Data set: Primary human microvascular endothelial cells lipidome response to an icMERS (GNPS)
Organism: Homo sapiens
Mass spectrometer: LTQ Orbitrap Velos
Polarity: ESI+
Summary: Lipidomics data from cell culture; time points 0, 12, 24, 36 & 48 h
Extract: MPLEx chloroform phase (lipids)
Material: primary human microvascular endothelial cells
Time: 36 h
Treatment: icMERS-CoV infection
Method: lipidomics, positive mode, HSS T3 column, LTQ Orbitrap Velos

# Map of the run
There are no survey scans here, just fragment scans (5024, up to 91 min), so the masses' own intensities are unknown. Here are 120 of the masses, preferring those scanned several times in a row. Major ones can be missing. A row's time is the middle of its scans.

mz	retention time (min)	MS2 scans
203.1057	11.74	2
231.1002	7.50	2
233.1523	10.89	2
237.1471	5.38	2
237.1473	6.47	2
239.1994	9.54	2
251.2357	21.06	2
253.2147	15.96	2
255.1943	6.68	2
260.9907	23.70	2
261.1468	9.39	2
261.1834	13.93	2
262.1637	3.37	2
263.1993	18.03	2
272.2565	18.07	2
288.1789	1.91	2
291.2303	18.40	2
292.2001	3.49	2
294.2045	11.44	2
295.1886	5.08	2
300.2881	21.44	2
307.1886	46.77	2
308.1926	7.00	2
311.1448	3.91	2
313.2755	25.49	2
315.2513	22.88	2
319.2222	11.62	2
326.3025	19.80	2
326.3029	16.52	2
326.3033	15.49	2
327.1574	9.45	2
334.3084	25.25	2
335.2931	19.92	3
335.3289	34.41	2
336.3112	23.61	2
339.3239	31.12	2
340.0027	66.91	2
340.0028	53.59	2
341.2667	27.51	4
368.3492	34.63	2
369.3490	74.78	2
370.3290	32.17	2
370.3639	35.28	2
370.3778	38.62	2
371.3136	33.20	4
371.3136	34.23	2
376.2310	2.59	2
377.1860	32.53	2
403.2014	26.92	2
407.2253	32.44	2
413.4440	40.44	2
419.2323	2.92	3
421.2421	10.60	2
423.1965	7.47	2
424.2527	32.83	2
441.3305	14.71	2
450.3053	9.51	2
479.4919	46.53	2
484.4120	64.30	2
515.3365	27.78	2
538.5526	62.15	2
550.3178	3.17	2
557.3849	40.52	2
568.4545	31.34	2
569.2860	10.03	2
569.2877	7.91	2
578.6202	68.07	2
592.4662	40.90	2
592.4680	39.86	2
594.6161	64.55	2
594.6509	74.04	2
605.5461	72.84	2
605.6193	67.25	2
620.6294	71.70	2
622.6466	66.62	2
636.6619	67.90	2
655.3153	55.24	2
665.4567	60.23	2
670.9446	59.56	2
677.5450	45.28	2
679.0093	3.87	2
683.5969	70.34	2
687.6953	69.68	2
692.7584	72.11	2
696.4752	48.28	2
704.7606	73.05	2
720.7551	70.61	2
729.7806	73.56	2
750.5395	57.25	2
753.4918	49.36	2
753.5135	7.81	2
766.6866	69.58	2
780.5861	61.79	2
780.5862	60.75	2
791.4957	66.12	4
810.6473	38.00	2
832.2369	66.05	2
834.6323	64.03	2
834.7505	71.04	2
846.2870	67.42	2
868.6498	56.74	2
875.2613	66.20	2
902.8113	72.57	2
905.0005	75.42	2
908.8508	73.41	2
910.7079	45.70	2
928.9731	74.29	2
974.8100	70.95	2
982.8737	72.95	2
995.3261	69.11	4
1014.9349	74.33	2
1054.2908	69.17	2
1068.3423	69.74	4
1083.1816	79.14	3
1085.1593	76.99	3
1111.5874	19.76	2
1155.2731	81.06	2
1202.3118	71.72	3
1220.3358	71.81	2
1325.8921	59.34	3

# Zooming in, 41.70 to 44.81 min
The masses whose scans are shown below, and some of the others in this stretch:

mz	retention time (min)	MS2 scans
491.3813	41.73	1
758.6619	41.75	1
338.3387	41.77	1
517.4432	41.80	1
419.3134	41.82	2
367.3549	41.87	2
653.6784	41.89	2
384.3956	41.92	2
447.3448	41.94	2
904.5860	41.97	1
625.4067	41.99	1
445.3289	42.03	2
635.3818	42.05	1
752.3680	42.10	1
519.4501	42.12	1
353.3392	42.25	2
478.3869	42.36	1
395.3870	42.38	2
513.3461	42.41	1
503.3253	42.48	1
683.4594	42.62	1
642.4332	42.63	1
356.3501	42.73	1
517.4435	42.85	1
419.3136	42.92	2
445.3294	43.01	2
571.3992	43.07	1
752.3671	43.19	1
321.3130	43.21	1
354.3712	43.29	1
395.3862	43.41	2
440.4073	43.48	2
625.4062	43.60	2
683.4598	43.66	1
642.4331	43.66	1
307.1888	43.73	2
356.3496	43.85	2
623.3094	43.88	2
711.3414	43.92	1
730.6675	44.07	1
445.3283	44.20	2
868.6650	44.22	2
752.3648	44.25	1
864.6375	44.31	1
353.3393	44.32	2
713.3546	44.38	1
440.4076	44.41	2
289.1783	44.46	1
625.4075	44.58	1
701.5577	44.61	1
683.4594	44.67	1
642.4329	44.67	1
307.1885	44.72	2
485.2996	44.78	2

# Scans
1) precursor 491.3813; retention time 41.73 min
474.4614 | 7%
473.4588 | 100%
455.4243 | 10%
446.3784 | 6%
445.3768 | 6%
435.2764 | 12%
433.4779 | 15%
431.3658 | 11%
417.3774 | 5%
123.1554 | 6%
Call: Tentative composition C29H51N2O4+. This scan alone may not settle the call. Some main peaks are unassigned, so the spectrum may be mixed.

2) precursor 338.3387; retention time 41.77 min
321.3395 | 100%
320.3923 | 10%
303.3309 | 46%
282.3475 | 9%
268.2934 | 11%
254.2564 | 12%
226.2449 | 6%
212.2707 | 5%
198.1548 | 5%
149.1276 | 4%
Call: Tentative composition C22H44NO+. This scan alone may not settle the call.

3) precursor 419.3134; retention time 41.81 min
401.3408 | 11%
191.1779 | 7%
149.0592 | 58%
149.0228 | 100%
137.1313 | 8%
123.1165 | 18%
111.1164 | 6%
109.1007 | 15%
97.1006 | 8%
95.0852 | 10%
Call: Ion C26H43O4+, likely [M+H]+ of C26H42O4; structure open. Estimated probability 0.97. Class: Benzene and substituted derivatives.
Annotated peaks: m/z 95.0852 C7H11+ | m/z 97.1006 C7H13+ | m/z 109.1007 C8H13+ | m/z 111.1164 C8H15+ | m/z 123.1165 C9H15+ | m/z 137.1313 C10H17+ | m/z 149.0228 C8H5O3+ | m/z 149.0592 C9H9O2+ | m/z 191.1779 C14H23+
Chance of each structure for C26H42O4 [M+H]+: Diisononyl phthalate, CC(C)CCCCCCOC(=O)c1ccccc1C(=O)OCCCCCCC(C)C: 0.24 | 2-(16-methylheptadecoxycarbonyl)benzoic acid, CC(C)CCCCCCCCCCCCCCCOC(=O)c1ccccc1C(=O)O: 0.07 | 2-octadecoxycarbonylbenzoic acid, CCCCCCCCCCCCCCCCCCOC(=O)c1ccccc1C(=O)O: 0.06 | Octyl decyl phthalate, CCCCCCCCCCOC(=O)c1ccccc1C(=O)OCCCCCCCC: 0.04 | bis(2,3-dimethylheptan-2-yl) benzene-1,2-dicarboxylate, CCCCC(C)C(C)(C)OC(=O)c1ccccc1C(=O)OC(C)(C)C(C)CCCC: 0.03 | other: 0.56

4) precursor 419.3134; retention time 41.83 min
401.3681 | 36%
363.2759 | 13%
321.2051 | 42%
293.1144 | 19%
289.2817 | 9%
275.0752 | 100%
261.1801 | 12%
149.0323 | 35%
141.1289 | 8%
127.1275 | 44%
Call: The ion is C26H43O4+. This scan alone may not settle the call. Some main peaks are unassigned, so the spectrum may be mixed.

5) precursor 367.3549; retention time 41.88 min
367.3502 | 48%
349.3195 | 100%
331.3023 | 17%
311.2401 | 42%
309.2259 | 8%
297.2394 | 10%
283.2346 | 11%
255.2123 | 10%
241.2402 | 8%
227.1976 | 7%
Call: Tentative composition C24H47O2+. This scan alone may not settle the call. Some main peaks are unassigned, so the spectrum may be mixed.

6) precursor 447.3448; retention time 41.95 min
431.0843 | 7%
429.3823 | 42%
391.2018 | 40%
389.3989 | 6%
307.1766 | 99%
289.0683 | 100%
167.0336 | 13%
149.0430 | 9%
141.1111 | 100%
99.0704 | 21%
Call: Tentative composition C28H47O4+. Some main peaks are unassigned, so the spectrum may be mixed.

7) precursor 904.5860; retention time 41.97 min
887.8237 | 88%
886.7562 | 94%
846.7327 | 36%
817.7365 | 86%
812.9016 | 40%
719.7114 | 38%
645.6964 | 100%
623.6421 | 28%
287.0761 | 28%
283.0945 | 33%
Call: Tentative composition C47H87NO13P+. Some main peaks are unassigned, so the spectrum may be mixed.

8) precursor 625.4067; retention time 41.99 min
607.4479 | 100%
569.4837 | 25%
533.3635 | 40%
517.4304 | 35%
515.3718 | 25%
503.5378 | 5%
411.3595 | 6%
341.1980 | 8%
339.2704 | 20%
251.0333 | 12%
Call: Tentative composition C38H57O7+. Another ion of the same compound would help confirm this. Some main peaks are unassigned, so the spectrum may be mixed.

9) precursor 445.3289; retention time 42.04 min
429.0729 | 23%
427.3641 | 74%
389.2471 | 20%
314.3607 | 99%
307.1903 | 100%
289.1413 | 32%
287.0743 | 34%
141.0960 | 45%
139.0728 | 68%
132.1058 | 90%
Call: Tentative composition C28H45O4+. Some main peaks are unassigned, so the spectrum may be mixed.

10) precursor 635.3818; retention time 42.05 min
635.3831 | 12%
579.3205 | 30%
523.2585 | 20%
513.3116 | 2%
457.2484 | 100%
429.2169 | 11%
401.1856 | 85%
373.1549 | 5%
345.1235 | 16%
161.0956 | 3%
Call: Precursor loses C4H8 to 579.3205. Tentative formulas, best first: C39H56O5P+ 0.41.

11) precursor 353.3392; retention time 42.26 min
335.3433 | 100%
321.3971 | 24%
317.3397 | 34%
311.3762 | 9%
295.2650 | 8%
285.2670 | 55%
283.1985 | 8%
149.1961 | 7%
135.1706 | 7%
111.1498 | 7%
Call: The ion is C23H45O2+. This scan alone may not settle the call.

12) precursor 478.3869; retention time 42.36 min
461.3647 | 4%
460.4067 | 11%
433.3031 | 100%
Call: Tentative composition C29H52NO4+. This scan alone may not settle the call. Some main peaks are unassigned, so the spectrum may be mixed.

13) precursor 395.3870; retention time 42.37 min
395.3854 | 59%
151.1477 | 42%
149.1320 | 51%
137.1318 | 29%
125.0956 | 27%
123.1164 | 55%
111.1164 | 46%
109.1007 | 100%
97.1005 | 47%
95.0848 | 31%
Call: Ion C26H51O2+, likely [M+H]+ of C26H50O2; structure open. Estimated probability 0.77.
Annotated peaks: m/z 95.0848 C7H11+ | m/z 97.1005 C7H13+ | m/z 109.1007 C8H13+ | m/z 111.1164 C8H15+ | m/z 123.1164 C9H15+ | m/z 125.0956 C8H13O+ | m/z 137.1318 C10H17+ | m/z 149.1320 C11H17+ | m/z 151.1477 C11H19+ | m/z 395.3854 precursor

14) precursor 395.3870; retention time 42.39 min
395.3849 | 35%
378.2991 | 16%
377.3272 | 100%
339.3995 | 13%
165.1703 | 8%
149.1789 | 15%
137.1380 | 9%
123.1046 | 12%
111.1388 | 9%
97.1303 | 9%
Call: The ion is C26H51O2+. This scan alone may not settle the call. Some main peaks are unassigned, so the spectrum may be mixed.

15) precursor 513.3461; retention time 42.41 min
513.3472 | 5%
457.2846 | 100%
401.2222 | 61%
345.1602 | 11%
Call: Tentative composition C32H50O3P+. Estimated probability 0.72.
Annotated peaks: m/z 345.1602 C20H26O3P+ | m/z 401.2222 C24H34O3P+ | m/z 457.2846 C28H42O3P+ (loss of C4H8) | m/z 513.3472 precursor
Chance of each structure for C32H49O3P [M+H]+: CC(C)COp1oc2c(C(C)(C)C)cc(C(C)(C)C)cc2c2cc(C(C)(C)C)cc(C(C)(C)C)c2o1: 0.12 | CCCCOp1oc2c(C(C)(C)C)cc(C(C)(C)C)cc2c2cc(C(C)(C)C)cc(C(C)(C)C)c2o1 (in silico): 0.08 | CC(C)COp1oc2c(CC(C)C)cc(CC(C)C)cc2c2cc(CC(C)C)cc(CC(C)C)c2o1: 0.04 | other: 0.76

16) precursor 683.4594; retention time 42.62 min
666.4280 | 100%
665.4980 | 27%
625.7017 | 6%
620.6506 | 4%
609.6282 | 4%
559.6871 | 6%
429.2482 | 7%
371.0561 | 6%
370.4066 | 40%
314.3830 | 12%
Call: The ion is C40H63N2O7+. Another ion of the same compound would help confirm this.

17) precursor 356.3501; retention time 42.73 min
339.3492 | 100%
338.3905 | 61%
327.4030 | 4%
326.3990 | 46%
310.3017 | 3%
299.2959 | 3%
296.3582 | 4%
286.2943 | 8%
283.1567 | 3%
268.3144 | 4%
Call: The ion is C22H46NO2+.

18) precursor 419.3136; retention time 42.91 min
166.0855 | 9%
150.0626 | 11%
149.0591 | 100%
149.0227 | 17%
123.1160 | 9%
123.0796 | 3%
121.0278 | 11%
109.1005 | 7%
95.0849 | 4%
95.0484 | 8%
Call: Ion C26H43O4+, likely [M+H]+ of C26H42O4; structure open. Estimated probability 0.90.
Annotated peaks: m/z 95.0484 C6H7O+ | m/z 95.0849 C7H11+ | m/z 109.1005 C8H13+ | m/z 121.0278 C7H5O2+ | m/z 123.1160 C9H15+ | m/z 149.0227 C8H5O3+ | m/z 149.0591 C9H9O2+

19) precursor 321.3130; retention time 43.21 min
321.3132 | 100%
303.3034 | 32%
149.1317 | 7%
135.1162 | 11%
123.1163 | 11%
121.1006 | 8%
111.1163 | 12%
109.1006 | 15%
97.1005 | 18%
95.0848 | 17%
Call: Level 3: related to the [M+H-H2O]+ ion of Lactobacillic acid, CCCCCCC1CC1CCCCCCCCCC(=O)O, with +C3H6 (+42.0470 Da). That gives C22H41O+.
Annotated peaks: m/z 95.0848 C7H11+ | m/z 97.1005 C7H13+ | m/z 109.1006 C8H13+ | m/z 111.1163 C8H15+ | m/z 121.1006 C9H13+ | m/z 123.1163 C9H15+ | m/z 135.1162 C10H15+ | m/z 149.1317 C11H17+ | m/z 303.3034 C22H39+ (loss of H2O) | m/z 321.3132 precursor

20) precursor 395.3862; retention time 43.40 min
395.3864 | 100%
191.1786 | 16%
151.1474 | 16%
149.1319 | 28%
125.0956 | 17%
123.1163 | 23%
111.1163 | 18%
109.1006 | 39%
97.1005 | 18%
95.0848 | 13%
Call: Ion C26H51O2+, likely [M+H]+ of C26H50O2; structure open. Estimated probability 0.77.
Annotated peaks: m/z 95.0848 C7H11+ | m/z 97.1005 C7H13+ | m/z 109.1006 C8H13+ | m/z 111.1163 C8H15+ | m/z 123.1163 C9H15+ | m/z 125.0956 C8H13O+ | m/z 149.1319 C11H17+ | m/z 151.1474 C11H19+ | m/z 191.1786 C14H23+ | m/z 395.3864 precursor

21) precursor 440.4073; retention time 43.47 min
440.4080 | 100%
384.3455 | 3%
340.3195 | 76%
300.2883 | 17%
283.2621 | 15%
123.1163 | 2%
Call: Ion C27H54NO3+, likely [M+H]+ of C27H53NO3; structure open. Estimated probability 0.94.
Annotated peaks: m/z 283.2621 C18H35O2+ | m/z 300.2883 C18H38NO2+ | m/z 340.3195 C21H42NO2+ | m/z 440.4080 precursor
Chance of each structure for C27H53NO3 [M+H]+: CCCCCCCCCCCCCCCC(=O)OCCN1C(C)(C)CC(O)CC1(C)C (in silico): 0.20 | other: 0.80

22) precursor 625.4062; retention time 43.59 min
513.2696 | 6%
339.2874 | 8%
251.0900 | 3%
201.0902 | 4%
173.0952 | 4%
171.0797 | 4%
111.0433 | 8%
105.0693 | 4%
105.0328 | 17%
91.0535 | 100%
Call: The ion is C38H57O7+. Another ion of the same compound would help confirm this. Estimated probability 0.92.
Annotated peaks: m/z 91.0535 C7H7+ | m/z 105.0328 C7H5O+ | m/z 111.0433 C6H7O2+ | m/z 171.0797 C12H11O+ | m/z 201.0902 C13H13O2+ | m/z 339.2874 C21H39O3+

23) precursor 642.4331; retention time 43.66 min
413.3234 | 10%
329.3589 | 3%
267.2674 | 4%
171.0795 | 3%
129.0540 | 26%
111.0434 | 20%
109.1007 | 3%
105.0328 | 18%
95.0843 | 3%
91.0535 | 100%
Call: Ion C38H60NO7+, likely [M+NH4]+ of C38H56O7; structure open. Estimated probability 0.95.
Annotated peaks: m/z 91.0535 C7H7+ | m/z 105.0328 C7H5O+ | m/z 111.0434 C6H7O2+ | m/z 129.0540 C6H9O3+ | m/z 267.2674 C18H35O+ | m/z 413.3234 C24H45O5+
Chance of each structure for C38H56O7 [M+NH4]+: CCCCCCCCCCCCCCCCCC(=O)OCC(O)C1OC(c2ccccc2)OC2COC(c3ccccc3)OC21: 0.12 | CC(C)CCCCCCCCCCCCCCC(=O)OCC(O)C1OC(c2ccccc2)OC2COC(c3ccccc3)OC21: 0.04 | other: 0.84

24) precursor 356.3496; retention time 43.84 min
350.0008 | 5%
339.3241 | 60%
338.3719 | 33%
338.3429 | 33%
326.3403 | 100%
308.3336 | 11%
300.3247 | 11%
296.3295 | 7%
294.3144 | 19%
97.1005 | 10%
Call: Ion C22H46NO2+, likely [M+H]+ of C22H45NO2; structure open. Estimated probability 0.95.
Annotated peaks: m/z 97.1005 C7H13+ | m/z 294.3144 C20H40N+ (loss of C2H6O2) | m/z 296.3295 C20H42N+ (loss of C2H4O2) | m/z 300.3247 C19H42NO+ (loss of C3H4O) | m/z 326.3403 C21H44NO+ (loss of CH2O) | m/z 339.3241 C22H43O2+ (loss of NH3)

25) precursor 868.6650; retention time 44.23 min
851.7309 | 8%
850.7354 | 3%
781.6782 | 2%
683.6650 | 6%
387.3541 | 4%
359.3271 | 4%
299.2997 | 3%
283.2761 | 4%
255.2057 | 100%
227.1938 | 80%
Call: The ion is C46H94NO13+. This scan alone may not settle the call. Some main peaks are unassigned, so the spectrum may be mixed.

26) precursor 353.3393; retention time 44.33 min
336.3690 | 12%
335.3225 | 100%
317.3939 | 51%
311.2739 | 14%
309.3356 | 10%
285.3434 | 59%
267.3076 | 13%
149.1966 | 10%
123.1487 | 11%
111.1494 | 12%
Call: The ion is C23H45O2+. This scan alone may not settle the call.

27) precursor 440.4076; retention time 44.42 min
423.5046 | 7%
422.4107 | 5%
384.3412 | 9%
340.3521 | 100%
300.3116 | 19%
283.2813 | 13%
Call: Tentative composition C27H54NO3+. This scan alone may not settle the call. Some main peaks are unassigned, so the spectrum may be mixed.

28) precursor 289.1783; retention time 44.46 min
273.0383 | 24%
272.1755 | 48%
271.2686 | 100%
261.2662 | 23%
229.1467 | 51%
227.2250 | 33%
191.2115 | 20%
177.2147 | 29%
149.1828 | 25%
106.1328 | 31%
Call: Tentative composition C18H25O3+. Another ion of the same compound would help confirm this. Some main peaks are unassigned, so the spectrum may be mixed.

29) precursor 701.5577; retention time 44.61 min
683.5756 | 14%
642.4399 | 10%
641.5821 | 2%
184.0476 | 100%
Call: Tentative composition C39H78N2O6P+. This scan alone may not settle the call.

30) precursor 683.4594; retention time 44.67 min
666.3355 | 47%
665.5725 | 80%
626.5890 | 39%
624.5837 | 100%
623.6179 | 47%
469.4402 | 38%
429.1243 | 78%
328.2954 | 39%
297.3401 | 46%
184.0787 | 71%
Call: The ion is C40H63N2O7+. Another ion of the same compound would help confirm this. Some main peaks are unassigned, so the spectrum may be mixed.

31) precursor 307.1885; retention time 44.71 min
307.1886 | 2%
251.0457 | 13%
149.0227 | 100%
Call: Ion C18H27O4+, likely [M+H]+ of C18H26O4; structure open. Estimated probability 1.00. Class: Benzene and substituted derivatives.
Annotated peaks: m/z 149.0227 C8H5O3+ | m/z 307.1886 precursor

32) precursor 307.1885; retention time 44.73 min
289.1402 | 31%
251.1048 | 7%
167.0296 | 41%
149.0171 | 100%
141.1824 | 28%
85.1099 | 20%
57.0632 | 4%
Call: The ion is C18H27O4+. This scan alone may not settle the call. Some main peaks are unassigned, so the spectrum may be mixed.

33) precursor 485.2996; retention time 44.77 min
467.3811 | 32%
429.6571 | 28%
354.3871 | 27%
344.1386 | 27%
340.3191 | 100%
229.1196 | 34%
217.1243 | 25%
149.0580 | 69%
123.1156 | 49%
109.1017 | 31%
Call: Small ions: 123.1156 C9H15+.

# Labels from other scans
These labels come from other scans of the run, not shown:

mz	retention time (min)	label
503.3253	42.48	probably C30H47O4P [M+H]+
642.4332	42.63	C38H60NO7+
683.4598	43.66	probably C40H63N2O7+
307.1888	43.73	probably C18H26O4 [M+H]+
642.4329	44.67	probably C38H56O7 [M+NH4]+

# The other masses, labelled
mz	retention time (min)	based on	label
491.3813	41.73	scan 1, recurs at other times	tentatively C29H51N2O4+ (the spectrum may be mixed) (perhaps background, or a peak's tail)
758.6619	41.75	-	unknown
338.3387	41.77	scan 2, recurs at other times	tentatively C22H44NO+ (perhaps background, or a peak's tail)
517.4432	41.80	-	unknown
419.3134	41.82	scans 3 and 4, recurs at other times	probably C26H42O4 [M+H]+ (perhaps background, or a peak's tail)
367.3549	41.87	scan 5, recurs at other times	tentatively C24H47O2+ (the spectrum may be mixed) (perhaps background, or a peak's tail)
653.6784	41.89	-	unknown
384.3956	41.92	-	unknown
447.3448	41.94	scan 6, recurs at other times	tentatively C28H47O4+ (the spectrum may be mixed) (perhaps background, or a peak's tail)
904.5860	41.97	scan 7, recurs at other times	tentatively C47H87NO13P+ (the spectrum may be mixed) (perhaps background, or a peak's tail)
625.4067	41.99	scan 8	tentatively C38H57O7+ (the spectrum may be mixed)
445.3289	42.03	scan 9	tentatively C28H45O4+ (the spectrum may be mixed)
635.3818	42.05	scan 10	unknown
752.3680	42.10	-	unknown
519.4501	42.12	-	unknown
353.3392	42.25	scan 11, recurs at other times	probably C23H45O2+ (perhaps background, or a peak's tail)
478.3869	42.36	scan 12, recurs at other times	tentatively C29H52NO4+ (the spectrum may be mixed) (perhaps background, or a peak's tail)
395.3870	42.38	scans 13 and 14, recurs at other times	probably C26H50O2 [M+H]+ (perhaps background, or a peak's tail)
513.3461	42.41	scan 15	tentatively C32H50O3P+
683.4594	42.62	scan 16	probably C40H63N2O7+
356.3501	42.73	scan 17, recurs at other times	probably C22H46NO2+ (perhaps background, or a peak's tail)
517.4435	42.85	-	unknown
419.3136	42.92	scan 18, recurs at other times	probably C26H42O4 [M+H]+ (perhaps background, or a peak's tail)
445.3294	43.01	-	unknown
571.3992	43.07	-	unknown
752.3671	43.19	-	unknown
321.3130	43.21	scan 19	C22H41O+
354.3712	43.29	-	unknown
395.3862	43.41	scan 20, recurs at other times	probably C26H50O2 [M+H]+ (perhaps background, or a peak's tail)
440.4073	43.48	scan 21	probably C27H53NO3 [M+H]+
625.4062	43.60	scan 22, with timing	probably [M+H]+ of the molecule that gives 642.4331 (C38H56O7)
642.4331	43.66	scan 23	probably C38H56O7 [M+NH4]+
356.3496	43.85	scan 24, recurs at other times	probably C22H45NO2 [M+H]+ (perhaps background, or a peak's tail)
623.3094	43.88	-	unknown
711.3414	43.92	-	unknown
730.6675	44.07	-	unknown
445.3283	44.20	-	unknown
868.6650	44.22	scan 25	probably C46H94NO13+ (the spectrum may be mixed)
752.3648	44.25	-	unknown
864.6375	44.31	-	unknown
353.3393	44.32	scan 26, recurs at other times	probably C23H45O2+ (perhaps background, or a peak's tail)
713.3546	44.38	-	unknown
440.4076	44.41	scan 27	tentatively C27H54NO3+ (the spectrum may be mixed)
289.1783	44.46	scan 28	tentatively C18H25O3+ (the spectrum may be mixed)
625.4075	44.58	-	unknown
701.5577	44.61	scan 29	tentatively C39H78N2O6P+
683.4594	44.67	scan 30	probably C40H63N2O7+ (the spectrum may be mixed)
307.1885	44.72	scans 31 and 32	probably C18H26O4 [M+H]+
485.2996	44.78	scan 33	unknown

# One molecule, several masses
- At 43.66 min, 2 masses probably come from one molecule, C38H56O7: 642.4331 [M+NH4]+ and 625.4062 [M+H]+.